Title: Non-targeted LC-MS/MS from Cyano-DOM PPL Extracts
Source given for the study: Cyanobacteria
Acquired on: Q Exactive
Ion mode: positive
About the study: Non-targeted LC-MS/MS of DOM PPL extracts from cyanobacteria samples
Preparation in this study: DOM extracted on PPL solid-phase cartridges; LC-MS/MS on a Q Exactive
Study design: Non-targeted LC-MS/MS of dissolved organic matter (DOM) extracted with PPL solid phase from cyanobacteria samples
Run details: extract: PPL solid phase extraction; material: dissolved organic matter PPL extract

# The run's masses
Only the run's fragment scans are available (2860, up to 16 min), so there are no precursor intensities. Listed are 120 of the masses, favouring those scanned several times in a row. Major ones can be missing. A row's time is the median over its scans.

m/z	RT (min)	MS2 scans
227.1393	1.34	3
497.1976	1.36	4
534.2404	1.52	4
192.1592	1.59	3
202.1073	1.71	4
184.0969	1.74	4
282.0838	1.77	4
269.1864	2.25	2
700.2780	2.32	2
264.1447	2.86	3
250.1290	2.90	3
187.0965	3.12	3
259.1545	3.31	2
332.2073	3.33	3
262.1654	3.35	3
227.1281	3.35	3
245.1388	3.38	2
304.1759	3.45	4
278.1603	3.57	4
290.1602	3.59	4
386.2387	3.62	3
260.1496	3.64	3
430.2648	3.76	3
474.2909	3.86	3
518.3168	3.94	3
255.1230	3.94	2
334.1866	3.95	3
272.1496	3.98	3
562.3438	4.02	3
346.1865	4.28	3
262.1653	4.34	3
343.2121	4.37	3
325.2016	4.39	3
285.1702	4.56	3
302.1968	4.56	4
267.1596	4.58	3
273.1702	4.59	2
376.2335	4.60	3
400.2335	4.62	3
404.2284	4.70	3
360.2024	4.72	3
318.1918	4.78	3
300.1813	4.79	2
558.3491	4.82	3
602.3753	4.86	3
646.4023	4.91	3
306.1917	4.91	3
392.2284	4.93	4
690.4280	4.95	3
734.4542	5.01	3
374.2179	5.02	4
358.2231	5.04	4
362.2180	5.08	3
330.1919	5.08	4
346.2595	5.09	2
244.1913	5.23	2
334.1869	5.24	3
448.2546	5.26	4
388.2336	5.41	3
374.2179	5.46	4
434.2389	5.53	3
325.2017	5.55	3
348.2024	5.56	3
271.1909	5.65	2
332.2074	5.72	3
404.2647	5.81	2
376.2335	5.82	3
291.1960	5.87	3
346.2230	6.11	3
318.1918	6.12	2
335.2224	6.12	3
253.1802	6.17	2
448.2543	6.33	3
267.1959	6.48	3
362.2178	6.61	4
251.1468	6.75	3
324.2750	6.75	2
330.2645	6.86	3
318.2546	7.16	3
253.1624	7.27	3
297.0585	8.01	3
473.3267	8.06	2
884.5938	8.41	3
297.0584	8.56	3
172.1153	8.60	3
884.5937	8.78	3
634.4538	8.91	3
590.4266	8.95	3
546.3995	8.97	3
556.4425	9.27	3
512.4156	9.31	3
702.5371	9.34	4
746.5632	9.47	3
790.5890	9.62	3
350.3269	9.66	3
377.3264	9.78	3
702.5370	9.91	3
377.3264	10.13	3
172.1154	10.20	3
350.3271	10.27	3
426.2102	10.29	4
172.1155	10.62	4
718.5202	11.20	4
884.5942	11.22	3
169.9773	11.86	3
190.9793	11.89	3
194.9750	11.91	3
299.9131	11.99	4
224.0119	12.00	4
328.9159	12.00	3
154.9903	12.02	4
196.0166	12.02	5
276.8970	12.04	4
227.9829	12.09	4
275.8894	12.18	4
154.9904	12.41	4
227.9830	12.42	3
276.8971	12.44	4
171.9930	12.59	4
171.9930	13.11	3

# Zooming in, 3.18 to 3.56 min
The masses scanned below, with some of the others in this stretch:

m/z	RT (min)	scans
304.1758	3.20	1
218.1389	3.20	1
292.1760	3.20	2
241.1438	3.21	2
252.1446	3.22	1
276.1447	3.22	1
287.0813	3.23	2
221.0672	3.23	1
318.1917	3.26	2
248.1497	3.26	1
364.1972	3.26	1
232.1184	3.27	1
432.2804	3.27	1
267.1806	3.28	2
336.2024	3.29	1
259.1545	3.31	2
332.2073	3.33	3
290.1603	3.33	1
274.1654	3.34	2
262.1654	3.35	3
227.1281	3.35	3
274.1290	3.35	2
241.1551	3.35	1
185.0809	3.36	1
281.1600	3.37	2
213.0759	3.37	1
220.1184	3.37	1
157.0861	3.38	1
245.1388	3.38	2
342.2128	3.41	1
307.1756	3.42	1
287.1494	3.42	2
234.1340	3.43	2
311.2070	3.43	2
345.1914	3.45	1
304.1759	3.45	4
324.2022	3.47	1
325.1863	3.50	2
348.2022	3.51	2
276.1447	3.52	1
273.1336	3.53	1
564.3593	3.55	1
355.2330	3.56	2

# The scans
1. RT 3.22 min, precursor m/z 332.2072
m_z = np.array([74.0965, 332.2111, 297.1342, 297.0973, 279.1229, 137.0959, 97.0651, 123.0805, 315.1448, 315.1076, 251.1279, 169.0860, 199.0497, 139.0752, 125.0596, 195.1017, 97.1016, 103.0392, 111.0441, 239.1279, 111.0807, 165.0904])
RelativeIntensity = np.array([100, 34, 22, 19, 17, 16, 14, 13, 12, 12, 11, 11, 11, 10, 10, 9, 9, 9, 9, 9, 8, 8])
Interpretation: The ion is C16H30NO6+. This scan alone may not settle the call.
Peak formulas, by exact mass: 97.0651 C6H9O+; 97.1016 C7H13+; 103.0392 C4H7O3+; 111.0441 C6H7O2+; 111.0807 C7H11O+; 123.0805 C8H11O+; 125.0596 C7H9O2+; 137.0959 C9H13O+; 139.0752 C8H11O2+; 165.0904 C10H13O2+; 169.0860 C9H13O3+; 239.1279 C13H19O4+; 251.1279 C14H19O4+

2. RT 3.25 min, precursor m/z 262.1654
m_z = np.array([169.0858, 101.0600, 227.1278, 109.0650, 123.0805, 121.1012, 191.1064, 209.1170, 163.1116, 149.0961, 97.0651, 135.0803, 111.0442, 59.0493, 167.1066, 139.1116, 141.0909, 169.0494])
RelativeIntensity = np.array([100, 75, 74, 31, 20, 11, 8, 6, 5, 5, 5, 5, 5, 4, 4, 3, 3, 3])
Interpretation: C12H24NO5+; most likely C12H20O5 as [M+NH4]+. No structure assigned.
Peak formulas, by exact mass: 59.0493 C3H7O+; 97.0651 C6H9O+; 101.0600 C5H9O2+; 109.0650 C7H9O+; 111.0442 C6H7O2+; 121.1012 C9H13+; 123.0805 C8H11O+; 135.0803 C9H11O+; 149.0961 C10H13O+; 163.1116 C11H15O+; 167.1066 C10H15O2+; 169.0858 C9H13O3+; 191.1064 C12H15O2+; 209.1170 C12H17O3+ (2 H2O + NH3 lost); 227.1278 C12H19O4+ (H2O + NH3 lost)

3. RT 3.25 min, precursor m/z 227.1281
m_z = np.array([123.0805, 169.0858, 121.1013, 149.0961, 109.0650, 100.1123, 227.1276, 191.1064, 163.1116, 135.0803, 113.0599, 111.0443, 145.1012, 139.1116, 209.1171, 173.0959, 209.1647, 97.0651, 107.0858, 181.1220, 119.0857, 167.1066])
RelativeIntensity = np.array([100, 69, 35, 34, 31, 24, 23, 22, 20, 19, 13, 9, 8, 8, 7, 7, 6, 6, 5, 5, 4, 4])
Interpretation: Appears at about the same time as scan 2, and together they fit one molecule, C12H20O5, as [M+NH4]+ there and [M+H-H2O]+ here. The ion is then C12H19O4+.
Peak formulas, by exact mass: 97.0651 C6H9O+; 107.0858 C8H11+; 109.0650 C7H9O+; 111.0443 C6H7O2+; 113.0599 C6H9O2+; 119.0857 C9H11+; 121.1013 C9H13+; 123.0805 C8H11O+; 135.0803 C9H11O+ (C3H8O3 lost); 139.1116 C9H15O+ (C3H4O3 lost); 145.1012 C11H13+; 149.0961 C10H13O+ (C2H6O3 lost); 163.1116 C11H15O+ (CH2O2 + H2O lost); 169.0858 C9H13O3+ (C3H6O lost); 173.0959 C12H13O+ (3 H2O lost); 181.1220 C11H17O2+ (CH2O2 lost); 191.1064 C12H15O2+ (2 H2O lost); 209.1171 C12H17O3+ (H2O lost); 227.1276 precursor

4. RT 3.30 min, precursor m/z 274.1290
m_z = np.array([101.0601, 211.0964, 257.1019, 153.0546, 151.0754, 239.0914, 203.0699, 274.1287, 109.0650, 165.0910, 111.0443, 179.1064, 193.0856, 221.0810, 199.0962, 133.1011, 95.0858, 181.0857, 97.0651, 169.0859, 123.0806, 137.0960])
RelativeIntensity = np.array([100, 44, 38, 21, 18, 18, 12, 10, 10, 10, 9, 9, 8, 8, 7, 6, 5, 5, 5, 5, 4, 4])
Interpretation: C12H20NO6+; most likely C12H16O6 as [M+NH4]+. No structure assigned.
Peak formulas, by exact mass: 95.0858 C7H11+; 97.0651 C6H9O+; 101.0601 C5H9O2+; 109.0650 C7H9O+; 111.0443 C6H7O2+; 123.0806 C8H11O+; 133.1011 C10H13+; 137.0960 C9H13O+; 151.0754 C9H11O2+; 153.0546 C8H9O3+; 165.0910 C10H13O2+; 169.0859 C9H13O3+; 179.1064 C11H15O2+ (CH5NO4 lost); 181.0857 C10H13O3+ (C2H7NO3 lost); 193.0856 C11H13O3+; 199.0962 C10H15O4+ (C2H5NO2 lost); 203.0699 C12H11O3+; 211.0964 C11H15O4+ (CH5NO2 lost); 221.0810 C12H13O4+ (2 H2O + NH3 lost); 239.0914 C12H15O5+ (H2O + NH3 lost); 257.1019 C12H17O6+ (NH3 lost); 274.1287 precursor

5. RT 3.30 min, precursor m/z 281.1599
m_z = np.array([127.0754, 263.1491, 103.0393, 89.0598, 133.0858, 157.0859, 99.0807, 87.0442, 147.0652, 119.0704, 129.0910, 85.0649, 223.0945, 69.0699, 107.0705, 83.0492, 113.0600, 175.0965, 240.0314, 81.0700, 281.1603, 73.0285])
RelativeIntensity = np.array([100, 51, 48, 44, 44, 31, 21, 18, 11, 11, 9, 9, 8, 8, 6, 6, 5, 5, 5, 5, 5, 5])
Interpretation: C12H25O7+; most likely C12H24O7 as [M+H]+. No structure assigned.
Peak formulas, by exact mass: 69.0699 C5H9+; 73.0285 C3H5O2+; 81.0700 C6H9+; 83.0492 C5H7O+; 85.0649 C5H9O+; 87.0442 C4H7O2+; 89.0598 C4H9O2+; 99.0807 C6H11O+; 103.0393 C4H7O3+; 107.0705 C4H11O3+; 113.0600 C6H9O2+; 119.0704 C5H11O3+; 127.0754 C7H11O2+; 129.0910 C7H13O2+; 133.0858 C6H13O3+; 147.0652 C6H11O4+; 175.0965 C8H15O4+; 263.1491 C12H23O6+ (H2O lost); 281.1603 precursor

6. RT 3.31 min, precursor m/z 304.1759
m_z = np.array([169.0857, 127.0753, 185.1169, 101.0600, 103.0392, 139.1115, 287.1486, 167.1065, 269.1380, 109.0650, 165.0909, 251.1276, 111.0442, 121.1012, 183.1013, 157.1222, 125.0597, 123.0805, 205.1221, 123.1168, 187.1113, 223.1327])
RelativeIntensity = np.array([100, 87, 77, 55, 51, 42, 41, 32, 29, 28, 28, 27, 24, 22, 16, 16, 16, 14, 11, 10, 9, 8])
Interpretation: C14H26NO6+; most likely C14H22O6 as [M+NH4]+. No structure assigned.
Peak formulas, by exact mass: 101.0600 C5H9O2+; 103.0392 C4H7O3+; 109.0650 C7H9O+; 111.0442 C6H7O2+; 121.1012 C9H13+; 123.0805 C8H11O+; 123.1168 C9H15+; 125.0597 C7H9O2+; 127.0753 C7H11O2+; 139.1115 C9H15O+; 157.1222 C9H17O2+; 165.0909 C10H13O2+; 167.1065 C10H15O2+; 169.0857 C9H13O3+; 183.1013 C10H15O3+; 185.1169 C10H17O3+; 187.1113 C13H15O+; 205.1221 C13H17O2+; 223.1327 C13H19O3+; 251.1276 C14H19O4+ (2 H2O + NH3 lost); 269.1380 C14H21O5+ (H2O + NH3 lost); 287.1486 C14H23O6+ (NH3 lost)

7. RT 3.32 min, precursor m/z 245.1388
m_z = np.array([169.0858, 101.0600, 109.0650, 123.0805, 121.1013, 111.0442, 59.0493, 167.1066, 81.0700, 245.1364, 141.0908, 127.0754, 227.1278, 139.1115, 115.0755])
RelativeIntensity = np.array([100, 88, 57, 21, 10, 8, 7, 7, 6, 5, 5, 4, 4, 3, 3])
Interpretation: Comes out with scan 2, and the two masses fit one molecule, C12H20O5, as [M+NH4]+ there and [M+H]+ here. That would make the ion C12H21O5+.
Peak formulas, by exact mass: 59.0493 C3H7O+; 81.0700 C6H9+; 101.0600 C5H9O2+; 109.0650 C7H9O+; 111.0442 C6H7O2+; 121.1013 C9H13+; 123.0805 C8H11O+; 141.0908 C8H13O2+; 167.1066 C10H15O2+ (C2H6O3 lost); 169.0858 C9H13O3+ (C3H8O2 lost); 245.1364 precursor

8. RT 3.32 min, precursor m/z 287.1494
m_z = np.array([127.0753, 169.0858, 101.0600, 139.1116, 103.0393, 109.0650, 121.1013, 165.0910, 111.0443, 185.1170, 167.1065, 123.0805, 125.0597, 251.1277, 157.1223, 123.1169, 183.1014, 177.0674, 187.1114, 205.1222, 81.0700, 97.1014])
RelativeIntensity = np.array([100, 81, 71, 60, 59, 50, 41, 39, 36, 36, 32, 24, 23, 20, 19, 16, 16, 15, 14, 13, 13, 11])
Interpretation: Appears at about the same time as scan 6, and together they fit one molecule, C14H22O6, as [M+NH4]+ there and [M+H]+ here. That would make the ion C14H23O6+.
Peak formulas, by exact mass: 81.0700 C6H9+; 97.1014 C7H13+; 101.0600 C5H9O2+; 103.0393 C4H7O3+; 109.0650 C7H9O+; 111.0443 C6H7O2+; 121.1013 C9H13+; 123.0805 C8H11O+; 123.1169 C9H15+; 125.0597 C7H9O2+; 127.0753 C7H11O2+; 139.1116 C9H15O+; 157.1223 C9H17O2+; 165.0910 C10H13O2+; 167.1065 C10H15O2+; 169.0858 C9H13O3+; 183.1014 C10H15O3+; 185.1170 C10H17O3+; 187.1114 C13H15O+; 205.1222 C13H17O2+; 251.1277 C14H19O4+ (2 H2O lost)

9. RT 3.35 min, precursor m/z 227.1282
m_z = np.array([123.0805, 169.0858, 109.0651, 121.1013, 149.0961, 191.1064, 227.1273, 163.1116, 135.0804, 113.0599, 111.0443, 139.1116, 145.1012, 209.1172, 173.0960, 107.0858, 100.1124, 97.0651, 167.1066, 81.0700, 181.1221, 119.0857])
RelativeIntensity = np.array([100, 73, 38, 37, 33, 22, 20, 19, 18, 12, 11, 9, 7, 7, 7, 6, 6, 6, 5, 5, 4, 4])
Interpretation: Elutes with scan 2, and the two masses fit one molecule, C12H20O5, as [M+NH4]+ there and [M+H-H2O]+ here. So this ion is probably C12H19O4+.
Peak formulas, by exact mass: 81.0700 C6H9+; 97.0651 C6H9O+; 107.0858 C8H11+; 109.0651 C7H9O+; 111.0443 C6H7O2+; 113.0599 C6H9O2+; 119.0857 C9H11+; 121.1013 C9H13+; 123.0805 C8H11O+; 135.0804 C9H11O+ (C3H8O3 lost); 139.1116 C9H15O+ (C3H4O3 lost); 145.1012 C11H13+; 149.0961 C10H13O+ (C2H6O3 lost); 163.1116 C11H15O+ (CH2O2 + H2O lost); 167.1066 C10H15O2+ (C2H4O2 lost); 169.0858 C9H13O3+ (C3H6O lost); 173.0960 C12H13O+ (3 H2O lost); 181.1221 C11H17O2+ (CH2O2 lost); 191.1064 C12H15O2+ (2 H2O lost); 209.1172 C12H17O3+ (H2O lost); 227.1273 precursor

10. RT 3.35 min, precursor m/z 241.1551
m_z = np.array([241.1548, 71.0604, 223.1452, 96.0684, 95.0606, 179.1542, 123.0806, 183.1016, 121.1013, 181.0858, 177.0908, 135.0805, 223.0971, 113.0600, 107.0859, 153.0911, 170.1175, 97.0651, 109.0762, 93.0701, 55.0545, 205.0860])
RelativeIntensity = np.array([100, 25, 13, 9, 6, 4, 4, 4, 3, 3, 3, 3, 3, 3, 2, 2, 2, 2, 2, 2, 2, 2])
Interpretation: The ion is C12H21N2O3+.
Peak formulas, by exact mass: 55.0545 C4H7+; 71.0604 C3H7N2+; 93.0701 C7H9+; 95.0606 C5H7N2+; 97.0651 C6H9O+; 107.0859 C8H11+; 109.0762 C6H9N2+; 113.0600 C6H9O2+; 121.1013 C9H13+; 123.0806 C8H11O+; 135.0805 C9H11O+; 153.0911 C9H13O2+ (C3H8N2O lost); 170.1175 C9H16NO2+ (C3H5NO lost); 177.0908 C11H13O2+; 179.1542 C11H19N2+ (CH2O3 lost); 181.0858 C10H13O3+ (C2H8N2 lost); 183.1016 C10H15O3+ (C2H6N2 lost); 223.1452 C12H19N2O2+ (H2O lost); 241.1548 precursor

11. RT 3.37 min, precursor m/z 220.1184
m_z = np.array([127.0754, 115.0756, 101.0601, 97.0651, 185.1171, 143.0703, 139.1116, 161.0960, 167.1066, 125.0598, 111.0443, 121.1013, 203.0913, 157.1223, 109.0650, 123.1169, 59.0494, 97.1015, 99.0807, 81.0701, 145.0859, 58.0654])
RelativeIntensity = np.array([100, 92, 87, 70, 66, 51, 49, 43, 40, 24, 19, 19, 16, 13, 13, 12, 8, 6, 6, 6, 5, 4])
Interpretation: C9H18NO5+; most likely C9H14O5 as [M+NH4]+. No structure assigned.
Peak formulas, by exact mass: 59.0494 C3H7O+; 81.0701 C6H9+; 97.0651 C6H9O+; 97.1015 C7H13+; 99.0807 C6H11O+; 101.0601 C5H9O2+; 109.0650 C7H9O+; 111.0443 C6H7O2+; 115.0756 C6H11O2+; 125.0598 C7H9O2+; 127.0754 C7H11O2+ (C2H7NO3 lost); 143.0703 C7H11O3+ (C2H7NO2 lost); 145.0859 C7H13O3+ (C2H5NO2 lost); 203.0913 C9H15O5+ (NH3 lost)

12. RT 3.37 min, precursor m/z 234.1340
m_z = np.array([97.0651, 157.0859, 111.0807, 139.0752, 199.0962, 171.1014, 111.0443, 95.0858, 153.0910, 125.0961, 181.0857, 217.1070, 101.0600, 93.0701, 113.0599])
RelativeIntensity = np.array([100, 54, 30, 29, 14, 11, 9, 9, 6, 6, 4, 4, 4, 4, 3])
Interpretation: The ion is C10H20NO5+. Likely class: Lactones.
Peak formulas, by exact mass: 95.0858 C7H11+; 97.0651 C6H9O+; 111.0443 C6H7O2+; 111.0807 C7H11O+; 125.0961 C8H13O+; 139.0752 C8H11O2+; 153.0910 C9H13O2+; 157.0859 C8H13O3+ (C2H7NO2 lost); 171.1014 C9H15O3+ (CH5NO2 lost); 181.0857 C10H13O3+ (2 H2O + NH3 lost); 199.0962 C10H15O4+ (H2O + NH3 lost); 217.1070 C10H17O5+ (NH3 lost)

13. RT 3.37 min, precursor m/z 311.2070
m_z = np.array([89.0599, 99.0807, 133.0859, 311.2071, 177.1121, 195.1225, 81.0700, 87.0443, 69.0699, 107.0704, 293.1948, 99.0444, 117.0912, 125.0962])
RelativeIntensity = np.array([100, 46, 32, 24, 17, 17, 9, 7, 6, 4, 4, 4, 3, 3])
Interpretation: C14H31O7+; most likely C14H30O7 as [M+H]+. No structure assigned.
Peak formulas, by exact mass: 69.0699 C5H9+; 81.0700 C6H9+; 87.0443 C4H7O2+; 89.0599 C4H9O2+; 99.0807 C6H11O+; 107.0704 C4H11O3+; 133.0859 C6H13O3+; 177.1121 C8H17O4+; 195.1225 C8H19O5+; 293.1948 C14H29O6+ (H2O lost); 311.2071 precursor
Candidates for C14H30O7 [M+H]+, with the chance of each: CCC(CO)(CO)COCCOCCOCCOCCO: 0.49; other: 0.51

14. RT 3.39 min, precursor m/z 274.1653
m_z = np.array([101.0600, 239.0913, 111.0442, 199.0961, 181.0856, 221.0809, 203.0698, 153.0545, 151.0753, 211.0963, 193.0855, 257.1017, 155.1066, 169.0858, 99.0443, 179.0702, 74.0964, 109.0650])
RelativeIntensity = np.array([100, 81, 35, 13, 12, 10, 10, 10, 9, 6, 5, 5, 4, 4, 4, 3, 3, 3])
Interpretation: Best ion formula, uncertain: C13H24NO5+.
Peak formulas, by exact mass: 101.0600 C5H9O2+; 111.0442 C6H7O2+; 181.0856 C10H13O3+; 193.0855 C11H13O3+; 199.0961 C10H15O4+ (C3H9NO lost); 211.0963 C11H15O4+

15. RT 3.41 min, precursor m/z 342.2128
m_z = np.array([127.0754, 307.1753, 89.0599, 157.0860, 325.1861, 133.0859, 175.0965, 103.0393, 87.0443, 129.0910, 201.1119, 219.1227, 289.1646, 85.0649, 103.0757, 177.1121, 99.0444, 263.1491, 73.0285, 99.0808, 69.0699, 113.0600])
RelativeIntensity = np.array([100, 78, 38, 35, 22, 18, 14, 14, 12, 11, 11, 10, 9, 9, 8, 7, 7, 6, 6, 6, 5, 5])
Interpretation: C14H32NO8+; most likely C14H28O8 as [M+NH4]+. No structure assigned.
Peak formulas, by exact mass: 69.0699 C5H9+; 73.0285 C3H5O2+; 85.0649 C5H9O+; 87.0443 C4H7O2+; 89.0599 C4H9O2+; 99.0444 C5H7O2+; 99.0808 C6H11O+; 103.0393 C4H7O3+; 103.0757 C5H11O2+; 113.0600 C6H9O2+; 127.0754 C7H11O2+; 129.0910 C7H13O2+; 133.0859 C6H13O3+; 157.0860 C8H13O3+; 175.0965 C8H15O4+; 177.1121 C8H17O4+; 263.1491 C12H23O6+; 289.1646 C14H25O6+ (2 H2O + NH3 lost); 307.1753 C14H27O7+ (H2O + NH3 lost); 325.1861 C14H29O8+ (NH3 lost)
Candidates for C14H28O8 [M+NH4]+, with the chance of each: formylmethyl hexaethylene glycol, O=CCOCCOCCOCCOCCOCCOCCO: 0.21; other: 0.79

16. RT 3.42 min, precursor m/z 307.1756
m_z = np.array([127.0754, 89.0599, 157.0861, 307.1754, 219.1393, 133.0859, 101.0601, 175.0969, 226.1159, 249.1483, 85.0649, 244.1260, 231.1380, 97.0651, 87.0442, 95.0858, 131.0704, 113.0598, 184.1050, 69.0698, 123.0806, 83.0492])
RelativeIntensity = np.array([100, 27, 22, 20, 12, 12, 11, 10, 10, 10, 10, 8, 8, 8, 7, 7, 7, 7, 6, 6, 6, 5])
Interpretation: Appears at about the same time as scan 15, and the two masses fit one molecule, C14H28O8, as [M+NH4]+ there and [M+H-H2O]+ here. That would make the ion C14H27O7+.
Peak formulas, by exact mass: 69.0698 C5H9+; 83.0492 C5H7O+; 85.0649 C5H9O+; 87.0442 C4H7O2+; 89.0599 C4H9O2+; 95.0858 C7H11+; 97.0651 C6H9O+; 101.0601 C5H9O2+; 113.0598 C6H9O2+; 123.0806 C8H11O+; 127.0754 C7H11O2+; 131.0704 C6H11O3+; 133.0859 C6H13O3+; 157.0861 C8H13O3+; 175.0969 C8H15O4+; 307.1754 precursor
Candidates for C14H26O7 [M+H]+, with the chance of each: CCC1COC(OC2C(CO)OC(C)(C)C(O)C2O)C1O: 0.09; CC1(OCC2CC(O)CCO2)OC(CO)CC(O)C1(C)O: 0.08; other: 0.83

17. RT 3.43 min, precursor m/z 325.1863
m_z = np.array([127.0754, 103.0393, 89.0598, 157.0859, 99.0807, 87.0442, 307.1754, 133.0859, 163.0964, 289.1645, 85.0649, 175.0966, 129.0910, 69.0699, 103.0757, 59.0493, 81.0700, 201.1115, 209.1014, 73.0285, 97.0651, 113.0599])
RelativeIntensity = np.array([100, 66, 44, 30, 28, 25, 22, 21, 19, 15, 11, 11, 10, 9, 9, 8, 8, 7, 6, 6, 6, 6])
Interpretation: The ion is C14H29O8+.
Peak formulas, by exact mass: 59.0493 C3H7O+; 69.0699 C5H9+; 73.0285 C3H5O2+; 81.0700 C6H9+; 85.0649 C5H9O+; 87.0442 C4H7O2+; 89.0598 C4H9O2+; 97.0651 C6H9O+; 99.0807 C6H11O+; 103.0393 C4H7O3+; 103.0757 C5H11O2+; 113.0599 C6H9O2+; 127.0754 C7H11O2+; 129.0910 C7H13O2+; 133.0859 C6H13O3+; 157.0859 C8H13O3+; 163.0964 C7H15O4+; 175.0966 C8H15O4+; 209.1014 C8H17O6+; 289.1645 C14H25O6+ (2 H2O lost); 307.1754 C14H27O7+ (H2O lost)

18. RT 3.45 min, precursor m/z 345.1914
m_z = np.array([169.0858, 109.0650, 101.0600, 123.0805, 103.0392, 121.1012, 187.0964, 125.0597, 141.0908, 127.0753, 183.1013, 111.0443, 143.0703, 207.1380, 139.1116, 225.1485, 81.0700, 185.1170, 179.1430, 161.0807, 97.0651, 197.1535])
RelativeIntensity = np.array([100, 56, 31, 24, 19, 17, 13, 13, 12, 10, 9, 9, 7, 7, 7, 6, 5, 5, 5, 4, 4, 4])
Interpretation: C17H29O7+; most likely C17H28O7 as [M+H]+. No structure assigned.
Peak formulas, by exact mass: 81.0700 C6H9+; 97.0651 C6H9O+; 101.0600 C5H9O2+; 103.0392 C4H7O3+; 109.0650 C7H9O+; 111.0443 C6H7O2+; 121.1012 C9H13+; 123.0805 C8H11O+; 125.0597 C7H9O2+; 127.0753 C7H11O2+; 139.1116 C9H15O+; 141.0908 C8H13O2+; 143.0703 C7H11O3+; 161.0807 C7H13O4+; 169.0858 C9H13O3+; 179.1430 C12H19O+; 183.1013 C10H15O3+; 185.1170 C10H17O3+; 187.0964 C9H15O4+; 197.1535 C12H21O2+; 207.1380 C13H19O2+; 225.1485 C13H21O3+

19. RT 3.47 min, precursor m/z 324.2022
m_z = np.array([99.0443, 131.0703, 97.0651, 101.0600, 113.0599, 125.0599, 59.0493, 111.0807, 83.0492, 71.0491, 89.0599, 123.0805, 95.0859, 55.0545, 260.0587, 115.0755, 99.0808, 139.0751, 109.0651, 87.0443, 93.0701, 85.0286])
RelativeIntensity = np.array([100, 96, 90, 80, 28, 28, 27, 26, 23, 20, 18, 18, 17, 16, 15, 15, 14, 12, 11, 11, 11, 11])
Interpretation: C14H30NO7+; most likely C14H26O7 as [M+NH4]+. No structure assigned.
Peak formulas, by exact mass: 55.0545 C4H7+; 59.0493 C3H7O+; 71.0491 C4H7O+; 83.0492 C5H7O+; 85.0286 C4H5O2+; 87.0443 C4H7O2+; 89.0599 C4H9O2+; 93.0701 C7H9+; 95.0859 C7H11+; 97.0651 C6H9O+; 99.0443 C5H7O2+; 99.0808 C6H11O+; 101.0600 C5H9O2+; 109.0651 C7H9O+; 111.0807 C7H11O+; 113.0599 C6H9O2+; 115.0755 C6H11O2+; 123.0805 C8H11O+; 125.0599 C7H9O2+; 131.0703 C6H11O3+; 139.0751 C8H11O2+

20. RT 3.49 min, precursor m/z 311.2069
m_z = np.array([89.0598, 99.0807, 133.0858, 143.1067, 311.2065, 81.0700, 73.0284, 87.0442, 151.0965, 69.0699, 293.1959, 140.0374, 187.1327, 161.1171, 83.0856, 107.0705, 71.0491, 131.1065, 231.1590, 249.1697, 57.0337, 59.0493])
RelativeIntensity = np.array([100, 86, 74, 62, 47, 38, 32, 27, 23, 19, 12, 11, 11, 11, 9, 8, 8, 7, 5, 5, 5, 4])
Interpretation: C14H31O7+; most likely C14H30O7 as [M+H]+. No structure assigned.
Peak formulas, by exact mass: 57.0337 C3H5O+; 59.0493 C3H7O+; 69.0699 C5H9+; 71.0491 C4H7O+; 73.0284 C3H5O2+; 81.0700 C6H9+; 83.0856 C6H11+; 87.0442 C4H7O2+; 89.0598 C4H9O2+; 99.0807 C6H11O+; 107.0705 C4H11O3+; 131.1065 C7H15O2+; 133.0858 C6H13O3+; 143.1067 C8H15O2+; 151.0965 C6H15O4+; 161.1171 C8H17O3+; 231.1590 C12H23O4+; 249.1697 C12H25O5+ (C2H6O2 lost); 293.1959 C14H29O6+ (H2O lost); 311.2065 precursor
Candidates for C14H30O7 [M+H]+, with the chance of each: CCC(CO)(COCCO)COCCOCCOCCO (in silico): 0.13; CCC(CO)(CO)COCCOCCOCCOCCO: 0.04; other: 0.83

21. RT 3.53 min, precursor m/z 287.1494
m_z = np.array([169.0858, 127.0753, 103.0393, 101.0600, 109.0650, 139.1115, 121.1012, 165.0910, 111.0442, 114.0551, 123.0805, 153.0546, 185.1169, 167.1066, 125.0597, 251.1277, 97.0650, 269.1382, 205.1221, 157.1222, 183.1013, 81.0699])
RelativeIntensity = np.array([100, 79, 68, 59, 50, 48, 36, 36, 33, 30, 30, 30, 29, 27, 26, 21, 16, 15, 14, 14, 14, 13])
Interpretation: This mass peaks at the same time as that of scan 6, and the two masses fit one molecule, C14H22O6, as [M+NH4]+ there and [M+H]+ here. The ion is then C14H23O6+.
Peak formulas, by exact mass: 81.0699 C6H9+; 97.0650 C6H9O+; 101.0600 C5H9O2+; 103.0393 C4H7O3+; 109.0650 C7H9O+; 111.0442 C6H7O2+; 121.1012 C9H13+; 123.0805 C8H11O+; 125.0597 C7H9O2+; 127.0753 C7H11O2+; 139.1115 C9H15O+; 153.0546 C8H9O3+; 157.1222 C9H17O2+; 165.0910 C10H13O2+; 167.1066 C10H15O2+; 169.0858 C9H13O3+; 183.1013 C10H15O3+; 185.1169 C10H17O3+; 205.1221 C13H17O2+; 251.1277 C14H19O4+ (2 H2O lost); 269.1382 C14H21O5+ (H2O lost)

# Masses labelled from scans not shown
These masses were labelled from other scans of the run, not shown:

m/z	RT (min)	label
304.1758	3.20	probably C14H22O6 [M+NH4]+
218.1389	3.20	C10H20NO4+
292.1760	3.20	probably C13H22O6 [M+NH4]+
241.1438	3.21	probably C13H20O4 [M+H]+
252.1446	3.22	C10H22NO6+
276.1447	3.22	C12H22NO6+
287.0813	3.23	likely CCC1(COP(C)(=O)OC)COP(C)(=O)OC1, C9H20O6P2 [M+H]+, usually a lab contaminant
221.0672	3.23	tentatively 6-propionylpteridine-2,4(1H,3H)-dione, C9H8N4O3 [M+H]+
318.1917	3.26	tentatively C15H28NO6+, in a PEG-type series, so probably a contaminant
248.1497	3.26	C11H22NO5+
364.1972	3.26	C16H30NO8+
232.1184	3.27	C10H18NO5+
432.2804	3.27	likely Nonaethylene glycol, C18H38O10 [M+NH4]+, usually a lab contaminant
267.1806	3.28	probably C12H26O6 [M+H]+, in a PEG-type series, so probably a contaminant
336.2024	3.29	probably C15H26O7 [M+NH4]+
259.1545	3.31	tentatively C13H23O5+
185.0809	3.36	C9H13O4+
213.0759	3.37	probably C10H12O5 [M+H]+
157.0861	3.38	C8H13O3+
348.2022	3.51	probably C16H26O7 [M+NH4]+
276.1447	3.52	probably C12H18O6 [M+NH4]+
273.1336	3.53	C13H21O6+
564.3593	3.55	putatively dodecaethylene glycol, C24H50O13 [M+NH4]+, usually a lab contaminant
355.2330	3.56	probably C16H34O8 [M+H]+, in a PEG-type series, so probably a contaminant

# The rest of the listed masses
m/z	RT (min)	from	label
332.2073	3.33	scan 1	probably C16H30NO6+
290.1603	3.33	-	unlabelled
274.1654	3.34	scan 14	tentatively C13H24NO5+, in a PEG-type series, so probably a contaminant
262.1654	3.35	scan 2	probably C12H20O5 [M+NH4]+
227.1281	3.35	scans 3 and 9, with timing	probably [M+H-H2O]+ of the molecule that gives 262.1654 (C12H20O5)
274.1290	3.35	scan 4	probably C12H16O6 [M+NH4]+
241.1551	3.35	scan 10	C12H21N2O3+
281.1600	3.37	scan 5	probably C12H24O7 [M+H]+, in a PEG-type series, so probably a contaminant
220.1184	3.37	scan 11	probably C9H14O5 [M+NH4]+
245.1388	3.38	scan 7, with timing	probably [M+H]+ of the molecule that gives 262.1654 (C12H20O5)
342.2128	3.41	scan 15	probably C14H28O8 [M+NH4]+, in a PEG-type series, so probably a contaminant
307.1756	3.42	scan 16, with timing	probably [M+H-H2O]+ of the molecule that gives 342.2128 (C14H28O8), in a PEG-type series, so probably a contaminant
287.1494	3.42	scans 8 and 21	probably C14H22O6 [M+H]+
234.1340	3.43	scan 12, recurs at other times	C10H20NO5+ (perhaps background, or a peak's tail)
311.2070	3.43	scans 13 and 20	probably C14H30O7 [M+H]+, in a PEG-type series, so probably a contaminant
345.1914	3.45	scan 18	probably C17H28O7 [M+H]+
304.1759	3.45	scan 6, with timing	probably [M+NH4]+ of the molecule that gives 287.1494 (C14H22O6)
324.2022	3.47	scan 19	probably C14H26O7 [M+NH4]+
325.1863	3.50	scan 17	C14H29O8+, in a PEG-type series, so probably a contaminant

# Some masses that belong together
- At 3.35 min, 3 masses probably come from one molecule, C12H20O5: 262.1654 [M+NH4]+, 245.1388 [M+H]+ and 227.1281 [M+H-H2O]+.
- At 3.41 min, 2 masses probably come from one molecule, C14H28O8, in a PEG-type series, so probably a contaminant: 342.2128 [M+NH4]+ and 307.1756 [M+H-H2O]+.
- At 3.42 min, 2 masses probably come from one molecule, C14H22O6: 287.1494 [M+H]+ and 304.1759 [M+NH4]+.